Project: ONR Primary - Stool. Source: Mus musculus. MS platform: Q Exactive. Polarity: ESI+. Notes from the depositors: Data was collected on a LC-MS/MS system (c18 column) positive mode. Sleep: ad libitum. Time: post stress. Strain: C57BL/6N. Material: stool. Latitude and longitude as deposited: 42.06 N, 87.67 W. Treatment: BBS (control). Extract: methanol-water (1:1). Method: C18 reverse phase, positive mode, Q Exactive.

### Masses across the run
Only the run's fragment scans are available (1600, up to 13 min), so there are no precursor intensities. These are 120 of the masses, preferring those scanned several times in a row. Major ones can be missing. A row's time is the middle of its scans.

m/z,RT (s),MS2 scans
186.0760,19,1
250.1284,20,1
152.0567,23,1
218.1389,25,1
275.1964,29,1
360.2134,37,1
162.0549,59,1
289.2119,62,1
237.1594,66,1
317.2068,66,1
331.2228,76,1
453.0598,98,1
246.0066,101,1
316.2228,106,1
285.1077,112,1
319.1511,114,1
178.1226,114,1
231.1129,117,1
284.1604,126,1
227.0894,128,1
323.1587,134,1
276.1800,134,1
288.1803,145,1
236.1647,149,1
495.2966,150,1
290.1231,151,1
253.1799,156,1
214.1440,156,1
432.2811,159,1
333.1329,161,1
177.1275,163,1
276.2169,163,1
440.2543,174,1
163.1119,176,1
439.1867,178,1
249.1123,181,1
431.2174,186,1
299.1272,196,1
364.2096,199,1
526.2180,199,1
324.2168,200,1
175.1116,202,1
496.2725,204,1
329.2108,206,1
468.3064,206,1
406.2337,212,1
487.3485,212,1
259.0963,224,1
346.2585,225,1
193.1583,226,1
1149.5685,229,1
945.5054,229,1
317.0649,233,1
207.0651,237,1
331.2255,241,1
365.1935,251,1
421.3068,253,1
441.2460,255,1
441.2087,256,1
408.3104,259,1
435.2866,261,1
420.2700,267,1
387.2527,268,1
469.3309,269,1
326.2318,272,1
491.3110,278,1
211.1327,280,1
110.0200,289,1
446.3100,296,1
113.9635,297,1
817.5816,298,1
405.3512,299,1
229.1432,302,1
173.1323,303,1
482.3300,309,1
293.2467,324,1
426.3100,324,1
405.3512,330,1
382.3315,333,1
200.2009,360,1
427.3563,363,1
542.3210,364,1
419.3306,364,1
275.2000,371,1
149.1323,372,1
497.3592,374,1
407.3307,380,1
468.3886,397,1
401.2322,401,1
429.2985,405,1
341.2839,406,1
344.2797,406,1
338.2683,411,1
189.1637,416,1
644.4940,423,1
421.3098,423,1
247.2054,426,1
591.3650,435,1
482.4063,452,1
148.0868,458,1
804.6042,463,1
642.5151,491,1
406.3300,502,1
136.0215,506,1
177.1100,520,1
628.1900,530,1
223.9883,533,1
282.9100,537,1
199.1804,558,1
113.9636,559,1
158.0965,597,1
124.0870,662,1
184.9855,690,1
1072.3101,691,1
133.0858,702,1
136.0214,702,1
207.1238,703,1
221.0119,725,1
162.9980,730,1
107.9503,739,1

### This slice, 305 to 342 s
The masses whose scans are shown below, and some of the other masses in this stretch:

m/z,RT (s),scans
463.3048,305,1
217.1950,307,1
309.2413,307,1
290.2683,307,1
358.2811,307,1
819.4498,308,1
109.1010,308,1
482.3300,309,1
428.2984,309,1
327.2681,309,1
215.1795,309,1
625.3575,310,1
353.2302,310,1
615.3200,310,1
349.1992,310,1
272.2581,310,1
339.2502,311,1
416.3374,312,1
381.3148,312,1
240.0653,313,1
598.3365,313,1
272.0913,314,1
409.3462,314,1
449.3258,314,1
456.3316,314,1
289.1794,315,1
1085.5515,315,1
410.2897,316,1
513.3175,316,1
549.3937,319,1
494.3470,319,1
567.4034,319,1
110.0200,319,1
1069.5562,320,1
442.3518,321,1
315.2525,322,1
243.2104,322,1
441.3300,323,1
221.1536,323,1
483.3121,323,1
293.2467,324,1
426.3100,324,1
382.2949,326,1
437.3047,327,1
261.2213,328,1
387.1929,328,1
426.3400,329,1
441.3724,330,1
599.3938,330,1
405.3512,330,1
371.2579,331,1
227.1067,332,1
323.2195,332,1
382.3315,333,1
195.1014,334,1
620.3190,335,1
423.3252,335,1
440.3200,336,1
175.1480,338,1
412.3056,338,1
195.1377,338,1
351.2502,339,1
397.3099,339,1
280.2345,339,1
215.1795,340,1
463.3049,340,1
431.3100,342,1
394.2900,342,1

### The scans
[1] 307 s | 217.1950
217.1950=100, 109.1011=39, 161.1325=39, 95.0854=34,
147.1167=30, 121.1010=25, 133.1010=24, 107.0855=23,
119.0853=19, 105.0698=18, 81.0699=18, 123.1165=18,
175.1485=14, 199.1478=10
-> Composition C16H25+; not identified further. Confidence 1.00.
Peak assignments: 81.0699 C6H9+; 95.0854 C7H11+; 105.0698 C8H9+; 107.0855 C8H11+; 109.1011 C8H13+; 119.0853 C9H11+; 121.1010 C9H13+; 123.1165 C9H15+; 133.1010 C10H13+; 147.1167 C11H15+; 161.1325 C12H17+; 175.1485 C13H19+; 217.1950 C16H25+ (precursor)

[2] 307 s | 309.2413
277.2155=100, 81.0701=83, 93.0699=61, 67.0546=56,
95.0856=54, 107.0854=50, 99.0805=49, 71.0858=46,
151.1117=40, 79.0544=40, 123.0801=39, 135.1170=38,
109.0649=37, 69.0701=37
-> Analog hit: FA 18:3;O | [M+H]+ | delta +14.0157 | +CH2. That gives C19H32O3 ([M+H]+). Probably one more CH2 (methylated form or homolog); the site is not known. Treat the relationship as a lead only.
Peak assignments: 67.0546 C5H7+; 69.0701 C5H9+; 71.0858 C5H11+; 79.0544 C6H7+; 81.0701 C6H9+; 93.0699 C7H9+; 95.0856 C7H11+; 99.0805 C6H11O+; 107.0854 C8H11+; 109.0649 C7H9O+; 123.0801 C8H11O+; 135.1170 C10H15+; 151.1117 C10H15O+; 277.2155 C18H29O2+

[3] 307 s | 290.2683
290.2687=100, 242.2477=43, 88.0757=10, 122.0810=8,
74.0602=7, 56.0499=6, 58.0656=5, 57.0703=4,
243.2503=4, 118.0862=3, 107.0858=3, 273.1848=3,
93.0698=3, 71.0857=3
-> Composition C16H36NO3+; not identified further. Confidence 0.94.
Peak assignments: 56.0499 C3H6N+; 57.0703 C4H9+; 58.0656 C3H8N+; 71.0857 C5H11+; 74.0602 C3H8NO+; 88.0757 C4H10NO+; 93.0698 C7H9+; 107.0858 C8H11+; 118.0862 C5H12NO2+; 122.0810 C4H12NO3+; 242.2477 C15H32NO+; 290.2687 C16H36NO3+ (precursor)

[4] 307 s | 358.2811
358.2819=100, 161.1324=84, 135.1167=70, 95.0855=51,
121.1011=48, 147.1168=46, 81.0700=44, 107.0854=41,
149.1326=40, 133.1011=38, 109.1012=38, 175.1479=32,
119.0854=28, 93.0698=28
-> Tentative composition C24H37O2+. The selected precursor is its M+1 isotope peak. Confidence 0.83.

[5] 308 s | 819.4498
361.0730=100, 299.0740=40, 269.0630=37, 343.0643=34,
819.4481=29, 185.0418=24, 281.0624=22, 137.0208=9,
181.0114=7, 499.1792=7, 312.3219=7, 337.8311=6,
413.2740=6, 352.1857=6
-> Ion C42H68NaO14+, likely [M+Na]+ of C42H68O14; structure open. Confidence 0.97.
Candidates for C42H68O14 [M+Na]+, with the chance of each: Soyasaponin III, CC1(C)CC(O)C2(C)CCC3(C)C(=CCC4C5(C)CCC(OC6OC(C(=O)O)C(O)C(O)C6OC6OC(CO)C(O)C(O)C6O)C(C)(CO)C5CCC43C)C2C1 0.47; CC1(C)CCC2(CO)C(O)CC3(C)C(=CCC4C5(C)CCC(OC6OC(C(=O)O)C(O)C(O)C6OC6OC(CO)C(O)C(O)C6O)C(C)(C)C5CCC43C)C2C1 0.05; CC1(C)CCC2(C(=O)O)CCC3(C)C(CCC4C5(C)CCCC(C)(OC6OC(C(=O)O)C(O)C(O)C6OC6OC(CO)C(O)C(O)C6O)C5CCC43C)C2(C)C1 0.04; not listed 0.44
Peak assignments: 137.0208 C5H6NaO3+; 181.0114 C6H6NaO5+; 185.0418 C6H10NaO5+; 269.0630 C10H14NaO7+; 281.0624 C11H14NaO7+; 299.0740 C11H16NaO8+; 361.0730 C12H18NaO11+; 413.2740 C19H41O9+; 819.4481 C42H68NaO14+ (precursor)

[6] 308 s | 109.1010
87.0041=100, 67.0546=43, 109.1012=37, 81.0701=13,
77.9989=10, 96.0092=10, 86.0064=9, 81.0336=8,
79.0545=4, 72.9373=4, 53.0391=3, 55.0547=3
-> Composition C8H13+; not identified further. Much of the strong signal is not assigned to this ion.

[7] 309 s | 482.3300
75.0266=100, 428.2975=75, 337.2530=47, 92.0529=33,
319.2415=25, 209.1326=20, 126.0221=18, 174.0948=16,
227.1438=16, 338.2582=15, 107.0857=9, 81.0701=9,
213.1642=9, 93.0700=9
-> Ion C27H48NO4S+, likely [M+H]+ of C27H47NO4S; structure open. Confidence 0.95. Class: Steroids and steroid derivatives.
Candidates for C27H47NO4S [M+H]+, with the chance of each: CSCCNC(=O)CCC(C)C1CCC2C3C(O)CC4CC(O)CCC4(C)C3CC(O)C12C 0.45; CSCCNC(=O)CCC(C)C1CCC2C3C(O)C(O)C4CC(O)CCC4(C)C3CCC12C 0.14; CSCCNC(=O)CCC(C)C1C(O)CC2C3C(O)CC4CC(O)CCC4(C)C3CCC21C (in silico) 0.03; not listed 0.38
Peak assignments: 75.0266 C3H7S+; 81.0701 C6H9+; 92.0529 C3H10NS+; 93.0700 C7H9+; 107.0857 C8H11+; 126.0221 C2H8NO3S+; 174.0948 C8H16NOS+; 209.1326 C16H17+; 213.1642 C16H21+; 227.1438 C16H19O+; 319.2415 C24H31+; 337.2530 C24H33O+; 428.2975 C27H42NOS+

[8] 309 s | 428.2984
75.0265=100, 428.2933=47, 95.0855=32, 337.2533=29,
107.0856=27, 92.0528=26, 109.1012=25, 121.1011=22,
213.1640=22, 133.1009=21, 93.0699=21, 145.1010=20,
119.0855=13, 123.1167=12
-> Tentative composition C27H42NOS+. Confidence 0.51.
Candidates for C27H45NO3S [M+H-2H2O]+, with the chance of each: CSCCNC(=O)CCC(C)C1CCC2C3C=CC4CC(O)CCC4(C)C3CC(O)C12C (in silico) 0.19; not listed 0.81
Peak assignments: 75.0265 C3H7S+; 92.0528 C3H10NS+; 93.0699 C7H9+; 95.0855 C7H11+; 107.0856 C8H11+; 109.1012 C8H13+; 119.0855 C9H11+; 121.1011 C9H13+; 123.1167 C9H15+; 133.1009 C10H13+; 145.1010 C11H13+; 213.1640 C16H21+; 337.2533 C24H33O+; 428.2933 C27H42NOS+ (precursor)

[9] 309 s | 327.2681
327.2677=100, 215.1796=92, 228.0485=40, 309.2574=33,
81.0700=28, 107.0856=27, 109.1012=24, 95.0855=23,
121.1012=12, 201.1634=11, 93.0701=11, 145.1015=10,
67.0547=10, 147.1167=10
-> Composition C23H35O+; not identified further. Confidence 0.99.
Peak assignments: 67.0547 C5H7+; 81.0700 C6H9+; 93.0701 C7H9+; 95.0855 C7H11+; 107.0856 C8H11+; 109.1012 C8H13+; 121.1012 C9H13+; 145.1015 C11H13+; 147.1167 C11H15+; 201.1634 C15H21+; 215.1796 C16H23+; 309.2574 C23H33+; 327.2677 C23H35O+ (precursor)

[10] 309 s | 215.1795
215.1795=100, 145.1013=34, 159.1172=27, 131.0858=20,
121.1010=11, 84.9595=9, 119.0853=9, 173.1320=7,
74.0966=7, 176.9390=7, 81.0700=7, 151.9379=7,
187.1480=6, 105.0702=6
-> Composition C16H23+; not identified further. Confidence 0.99.
Peak assignments: 81.0700 C6H9+; 105.0702 C8H9+; 119.0853 C9H11+; 121.1010 C9H13+; 131.0858 C10H11+; 145.1013 C11H13+; 159.1172 C12H15+; 173.1320 C13H17+; 187.1480 C14H19+; 215.1795 C16H23+ (precursor)

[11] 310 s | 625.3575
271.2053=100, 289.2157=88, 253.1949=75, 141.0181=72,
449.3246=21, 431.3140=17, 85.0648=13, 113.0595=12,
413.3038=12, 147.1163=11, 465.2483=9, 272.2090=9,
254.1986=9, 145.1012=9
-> Ion C33H53O11+, likely [M+H]+ of C33H52O11; structure open. Confidence 0.99. Class: Steroids and steroid derivatives.
Peak assignments: 85.0648 C5H9O+; 113.0595 C6H9O2+; 141.0181 C6H5O4+; 145.1012 C11H13+; 147.1163 C11H15+; 253.1949 C19H25+; 271.2053 C19H27O+; 289.2157 C19H29O2+; 413.3038 C27H41O3+; 431.3140 C27H43O4+; 449.3246 C27H45O5+; 465.2483 C25H37O8+

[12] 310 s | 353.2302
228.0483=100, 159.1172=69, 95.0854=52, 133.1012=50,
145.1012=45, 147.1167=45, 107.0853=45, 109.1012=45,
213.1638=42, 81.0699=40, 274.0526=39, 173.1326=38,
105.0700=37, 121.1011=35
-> Tentative composition C18H34NaO5+. A better scan would help confirm this. Confidence 0.71.
Peak assignments: 81.0699 C6H9+; 95.0854 C7H11+; 105.0700 C8H9+; 107.0853 C8H11+; 109.1012 C8H13+; 121.1011 C9H13+; 133.1012 C10H13+; 145.1012 C11H13+; 147.1167 C11H15+; 159.1172 C12H15+; 173.1326 C13H17+; 213.1638 C16H21+

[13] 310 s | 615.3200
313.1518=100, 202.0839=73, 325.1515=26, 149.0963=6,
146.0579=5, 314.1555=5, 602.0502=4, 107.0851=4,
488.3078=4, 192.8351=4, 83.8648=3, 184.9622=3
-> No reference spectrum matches. Tentative formulas, best first: C28H53N2NaO7PS+ 0.24. Low-mass fragments fit 149.0963 C10H13O+.

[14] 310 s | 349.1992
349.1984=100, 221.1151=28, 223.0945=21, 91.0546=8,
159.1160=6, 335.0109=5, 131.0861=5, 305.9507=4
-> Ion C18H30NaO5+, likely [M+Na]+ of C18H30O5; structure open. Confidence 0.80.
Peak assignments: 91.0546 C7H7+; 131.0861 C10H11+; 159.1160 C12H15+; 221.1151 C11H18NaO3+; 223.0945 C10H16NaO4+; 349.1984 C18H30NaO5+ (precursor)

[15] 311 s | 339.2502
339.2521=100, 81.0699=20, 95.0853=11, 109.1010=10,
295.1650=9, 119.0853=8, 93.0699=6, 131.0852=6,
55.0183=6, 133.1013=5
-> Composition C18H36NaO4+; not identified further. A better scan would help confirm this. Confidence 0.93.
Candidates for C18H36O4 [M+Na]+, with the chance of each: 9,10-Dihydroxystearic acid, CCCCCCCCC(O)C(O)CCCCCCCC(=O)O 0.17; 10,11-dihydroxy stearic acid, CCCCCCCC(O)C(O)CCCCCCCCC(=O)O 0.03; not listed 0.80
Peak assignments: 55.0183 C3H3O+; 81.0699 C6H9+; 93.0699 C7H9+; 95.0853 C7H11+; 109.1010 C8H13+; 119.0853 C9H11+; 131.0852 C10H11+; 133.1013 C10H13+; 339.2521 C18H36NaO4+ (precursor)

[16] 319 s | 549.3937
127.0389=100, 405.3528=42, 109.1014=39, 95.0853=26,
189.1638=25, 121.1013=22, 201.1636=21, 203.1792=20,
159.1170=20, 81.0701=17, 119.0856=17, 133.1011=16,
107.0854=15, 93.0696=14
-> Composition C36H53O4+; not identified further. Confidence 0.94.
Peak assignments: 81.0701 C6H9+; 93.0696 C7H9+; 95.0853 C7H11+; 107.0854 C8H11+; 109.1014 C8H13+; 119.0856 C9H11+; 121.1013 C9H13+; 127.0389 C6H7O3+; 133.1011 C10H13+; 159.1170 C12H15+; 189.1638 C14H21+; 201.1636 C15H21+; 203.1792 C15H23+; 405.3528 C30H45+

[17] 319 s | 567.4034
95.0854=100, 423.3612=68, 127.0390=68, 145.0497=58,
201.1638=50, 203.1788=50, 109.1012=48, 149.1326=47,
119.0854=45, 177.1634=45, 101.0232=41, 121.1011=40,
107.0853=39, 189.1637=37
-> Composition C36H55O5+; not identified further. Confidence 0.97.
Peak assignments: 95.0854 C7H11+; 101.0232 C4H5O3+; 107.0853 C8H11+; 109.1012 C8H13+; 119.0854 C9H11+; 121.1011 C9H13+; 127.0390 C6H7O3+; 145.0497 C6H9O4+; 149.1326 C11H17+; 177.1634 C13H21+; 189.1637 C14H21+; 201.1638 C15H21+; 203.1788 C15H23+; 423.3612 C30H47O+

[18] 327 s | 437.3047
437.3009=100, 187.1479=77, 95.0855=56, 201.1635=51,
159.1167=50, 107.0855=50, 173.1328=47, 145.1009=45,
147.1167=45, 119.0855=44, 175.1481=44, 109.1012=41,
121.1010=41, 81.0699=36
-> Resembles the [M+H-H2O]+ spectrum of enoxolone (CC1(C(=O)O)CCC2(C)CCC3(C)C(=CC(=O)C4C5(C)CCC(O)C(C)(C)C5CCC43C)C2C1, m/z 453.3363); the precursor differs by -CH4. That gives C29H41O3+. The link is tentative.
Peak assignments: 81.0699 C6H9+; 95.0855 C7H11+; 107.0855 C8H11+; 109.1012 C8H13+; 119.0855 C9H11+; 121.1010 C9H13+; 145.1009 C11H13+; 147.1167 C11H15+; 159.1167 C12H15+; 173.1328 C13H17+; 175.1481 C13H19+; 187.1479 C14H19+; 201.1635 C15H21+; 437.3009 C29H41O3+ (precursor)

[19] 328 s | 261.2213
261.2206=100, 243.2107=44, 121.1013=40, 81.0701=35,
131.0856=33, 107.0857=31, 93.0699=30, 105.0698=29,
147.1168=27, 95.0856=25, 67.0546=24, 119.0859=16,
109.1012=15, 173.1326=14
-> Composition C18H29O+; not identified further. Confidence 1.00.
Peak assignments: 67.0546 C5H7+; 81.0701 C6H9+; 93.0699 C7H9+; 95.0856 C7H11+; 105.0698 C8H9+; 107.0857 C8H11+; 109.1012 C8H13+; 119.0859 C9H11+; 121.1013 C9H13+; 131.0856 C10H11+; 147.1168 C11H15+; 173.1326 C13H17+; 243.2107 C18H27+; 261.2206 C18H29O+ (precursor)

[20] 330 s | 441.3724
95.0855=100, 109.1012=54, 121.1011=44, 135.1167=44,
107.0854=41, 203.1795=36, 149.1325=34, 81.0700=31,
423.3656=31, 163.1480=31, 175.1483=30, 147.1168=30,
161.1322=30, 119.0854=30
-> Composition C30H49O2+; not identified further. Confidence 1.00. Class: Prenol lipids.
Peak assignments: 81.0700 C6H9+; 95.0855 C7H11+; 107.0854 C8H11+; 109.1012 C8H13+; 119.0854 C9H11+; 121.1011 C9H13+; 135.1167 C10H15+; 147.1168 C11H15+; 149.1325 C11H17+; 161.1322 C12H17+; 163.1480 C12H19+; 175.1483 C13H19+; 203.1795 C15H23+

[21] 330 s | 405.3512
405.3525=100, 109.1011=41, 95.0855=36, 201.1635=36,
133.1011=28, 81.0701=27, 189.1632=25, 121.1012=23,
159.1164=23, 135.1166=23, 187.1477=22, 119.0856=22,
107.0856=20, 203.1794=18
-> Composition C30H45+; not identified further. Confidence 0.98.
Peak assignments: 81.0701 C6H9+; 95.0855 C7H11+; 107.0856 C8H11+; 109.1011 C8H13+; 119.0856 C9H11+; 121.1012 C9H13+; 133.1011 C10H13+; 135.1166 C10H15+; 159.1164 C12H15+; 187.1477 C14H19+; 189.1632 C14H21+; 201.1635 C15H21+; 203.1794 C15H23+; 405.3525 C30H45+ (precursor)

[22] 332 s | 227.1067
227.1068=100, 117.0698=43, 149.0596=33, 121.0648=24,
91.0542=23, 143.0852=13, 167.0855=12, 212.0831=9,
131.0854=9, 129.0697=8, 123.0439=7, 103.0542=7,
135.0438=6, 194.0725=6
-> Composition C15H15O2+; not identified further. Confidence 1.00. Class: Stilbenes.
Peak assignments: 91.0542 C7H7+; 103.0542 C8H7+; 117.0698 C9H9+; 121.0648 C8H9O+; 123.0439 C7H7O2+; 129.0697 C10H9+; 131.0854 C10H11+; 135.0438 C8H7O2+; 143.0852 C11H11+; 149.0596 C9H9O2+; 167.0855 C13H11+; 194.0725 C14H10O+•; 212.0831 C14H12O2+•; 227.1068 C15H15O2+ (precursor)

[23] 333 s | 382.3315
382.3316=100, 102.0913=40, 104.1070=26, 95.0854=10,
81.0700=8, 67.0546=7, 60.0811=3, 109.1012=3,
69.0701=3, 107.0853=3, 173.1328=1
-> Composition C23H44NO3+; not identified further. Confidence 1.00. Class: Fatty Acyls.
Peak assignments: 60.0811 C3H10N+; 67.0546 C5H7+; 69.0701 C5H9+; 81.0700 C6H9+; 95.0854 C7H11+; 102.0913 C5H12NO+; 104.1070 C5H14NO+; 107.0853 C8H11+; 109.1012 C8H13+; 382.3316 C23H44NO3+ (precursor)

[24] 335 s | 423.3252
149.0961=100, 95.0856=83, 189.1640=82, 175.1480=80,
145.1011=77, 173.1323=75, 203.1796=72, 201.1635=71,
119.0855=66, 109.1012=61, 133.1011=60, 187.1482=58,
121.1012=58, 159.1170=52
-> Composition C29H43O2+; not identified further. Confidence 0.92.
Peak assignments: 95.0856 C7H11+; 109.1012 C8H13+; 119.0855 C9H11+; 121.1012 C9H13+; 133.1011 C10H13+; 145.1011 C11H13+; 149.0961 C10H13O+; 159.1170 C12H15+; 173.1323 C13H17+; 175.1480 C13H19+; 187.1482 C14H19+; 189.1640 C14H21+; 201.1635 C15H21+; 203.1796 C15H23+

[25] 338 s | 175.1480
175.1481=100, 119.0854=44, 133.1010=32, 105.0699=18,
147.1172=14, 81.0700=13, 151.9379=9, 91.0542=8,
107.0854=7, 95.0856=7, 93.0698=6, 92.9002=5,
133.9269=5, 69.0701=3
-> Composition C13H19+; not identified further. Confidence 1.00.
Candidates for C13H20O [M+H-H2O]+, with the chance of each: 2,5,5-trimethyl-1,3,6,7-tetrahydronaphthalen-2-ol, CC1(O)CC=C2C(=CCCC2(C)C)C1 0.12; CC1=CC2=CC(O)CC(C)(C)C2CC1 (in silico) 0.03; not listed 0.85
Peak assignments: 69.0701 C5H9+; 81.0700 C6H9+; 91.0542 C7H7+; 93.0698 C7H9+; 95.0856 C7H11+; 105.0699 C8H9+; 107.0854 C8H11+; 119.0854 C9H11+; 133.1010 C10H13+; 147.1172 C11H15+; 175.1481 C13H19+ (precursor)

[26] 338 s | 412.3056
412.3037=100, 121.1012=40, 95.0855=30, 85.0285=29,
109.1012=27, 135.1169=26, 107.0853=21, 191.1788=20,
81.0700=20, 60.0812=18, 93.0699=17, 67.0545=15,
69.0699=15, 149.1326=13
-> Fragments are those of a acylcarnitine. Mass fits CAR 16:2;O, C23H41NO5, as [M+H]+. Only the carbons, unsaturation and extra oxygens of the chain are known.
Peak assignments: 60.0812 C3H10N+; 67.0545 C5H7+; 69.0699 C5H9+; 81.0700 C6H9+; 85.0285 C4H5O2+; 93.0699 C7H9+; 95.0855 C7H11+; 107.0853 C8H11+; 109.1012 C8H13+; 121.1012 C9H13+; 135.1169 C10H15+; 149.1326 C11H17+; 191.1788 C14H23+; 412.3037 C23H42NO5+ (precursor)

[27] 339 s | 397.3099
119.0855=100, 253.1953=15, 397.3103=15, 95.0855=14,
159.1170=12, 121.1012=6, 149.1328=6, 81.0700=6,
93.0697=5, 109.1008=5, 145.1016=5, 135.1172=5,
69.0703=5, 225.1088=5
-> Composition C27H41O2+; not identified further. Confidence 1.00.
Peak assignments: 69.0703 C5H9+; 81.0700 C6H9+; 93.0697 C7H9+; 95.0855 C7H11+; 109.1008 C8H13+; 119.0855 C9H11+; 121.1012 C9H13+; 135.1172 C10H15+; 145.1016 C11H13+; 149.1328 C11H17+; 159.1170 C12H15+; 253.1953 C19H25+; 397.3103 C27H41O2+ (precursor)

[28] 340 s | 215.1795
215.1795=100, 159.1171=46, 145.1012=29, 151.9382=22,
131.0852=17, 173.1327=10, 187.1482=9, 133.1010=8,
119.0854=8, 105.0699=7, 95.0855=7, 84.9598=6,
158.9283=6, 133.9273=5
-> Composition C16H23+; not identified further. Confidence 1.00.
Peak assignments: 95.0855 C7H11+; 105.0699 C8H9+; 119.0854 C9H11+; 131.0852 C10H11+; 133.1010 C10H13+; 145.1012 C11H13+; 159.1171 C12H15+; 173.1327 C13H17+; 187.1482 C14H19+; 215.1795 C16H23+ (precursor)

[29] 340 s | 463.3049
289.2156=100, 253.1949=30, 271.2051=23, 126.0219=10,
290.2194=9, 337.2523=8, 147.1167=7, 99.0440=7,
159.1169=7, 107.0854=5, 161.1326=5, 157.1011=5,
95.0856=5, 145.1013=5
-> Ion C27H43O6+, likely [M+H]+ of C27H42O6; structure open. Confidence 0.94. Class: Steroids and steroid derivatives.
Peak assignments: 95.0856 C7H11+; 99.0440 C5H7O2+; 107.0854 C8H11+; 145.1013 C11H13+; 147.1167 C11H15+; 157.1011 C12H13+; 159.1169 C12H15+; 161.1326 C12H17+; 253.1949 C19H25+; 271.2051 C19H27O+; 289.2156 C19H29O2+; 337.2523 C24H33O+

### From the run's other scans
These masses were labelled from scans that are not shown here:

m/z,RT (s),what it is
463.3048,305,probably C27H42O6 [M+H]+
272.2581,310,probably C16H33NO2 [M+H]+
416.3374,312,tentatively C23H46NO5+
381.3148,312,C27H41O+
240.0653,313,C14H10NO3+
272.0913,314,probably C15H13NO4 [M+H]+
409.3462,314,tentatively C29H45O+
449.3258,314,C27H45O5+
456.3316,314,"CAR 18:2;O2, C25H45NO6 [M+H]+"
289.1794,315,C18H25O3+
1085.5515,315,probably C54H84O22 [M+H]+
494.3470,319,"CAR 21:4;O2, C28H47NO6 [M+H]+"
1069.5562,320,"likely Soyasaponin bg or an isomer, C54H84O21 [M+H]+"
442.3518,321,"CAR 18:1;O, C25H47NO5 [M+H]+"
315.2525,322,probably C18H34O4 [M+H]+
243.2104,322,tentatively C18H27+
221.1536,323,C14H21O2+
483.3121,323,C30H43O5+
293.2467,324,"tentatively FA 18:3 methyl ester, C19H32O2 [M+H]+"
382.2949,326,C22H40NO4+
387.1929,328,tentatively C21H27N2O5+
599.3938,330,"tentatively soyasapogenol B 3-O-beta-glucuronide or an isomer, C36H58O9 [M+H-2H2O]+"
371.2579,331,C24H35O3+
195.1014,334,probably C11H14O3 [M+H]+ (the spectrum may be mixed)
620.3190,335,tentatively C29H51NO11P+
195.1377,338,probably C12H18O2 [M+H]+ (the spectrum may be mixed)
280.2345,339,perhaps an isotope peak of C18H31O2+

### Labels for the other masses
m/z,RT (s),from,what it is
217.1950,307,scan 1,C16H25+
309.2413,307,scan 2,probably C19H32O3 [M+H]+
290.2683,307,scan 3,C16H36NO3+
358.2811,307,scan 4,perhaps an isotope peak of C24H37O2+
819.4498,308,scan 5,probably C42H68O14 [M+Na]+
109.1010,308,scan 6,probably C8H13+ (the spectrum may be mixed)
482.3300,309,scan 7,probably C27H47NO4S [M+H]+
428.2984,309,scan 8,tentatively C27H42NOS+
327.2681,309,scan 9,C23H35O+
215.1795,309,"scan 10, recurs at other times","C16H23+ (perhaps background, or a peak's tail)"
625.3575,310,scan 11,probably C33H52O11 [M+H]+
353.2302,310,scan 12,tentatively C18H34NaO5+
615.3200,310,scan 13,unassigned
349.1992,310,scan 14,probably C18H30O5 [M+Na]+
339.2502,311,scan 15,probably C18H36NaO4+
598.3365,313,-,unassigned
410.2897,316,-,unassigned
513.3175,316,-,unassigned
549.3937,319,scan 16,C36H53O4+
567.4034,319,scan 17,C36H55O5+
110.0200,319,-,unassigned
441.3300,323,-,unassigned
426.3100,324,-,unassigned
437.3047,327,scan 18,C29H41O3+
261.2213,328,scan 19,C18H29O+
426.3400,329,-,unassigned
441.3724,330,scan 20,C30H49O2+
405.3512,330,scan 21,C30H45+
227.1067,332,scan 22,C15H15O2+
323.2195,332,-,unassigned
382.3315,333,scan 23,C23H44NO3+
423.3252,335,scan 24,C29H43O2+
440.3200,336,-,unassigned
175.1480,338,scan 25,C13H19+
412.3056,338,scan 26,"CAR 16:2;O, C23H41NO5 [M+H]+"
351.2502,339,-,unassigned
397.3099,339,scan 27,C27H41O2+
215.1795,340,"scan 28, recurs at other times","C16H23+ (perhaps background, or a peak's tail)"
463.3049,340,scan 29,probably C27H42O6 [M+H]+
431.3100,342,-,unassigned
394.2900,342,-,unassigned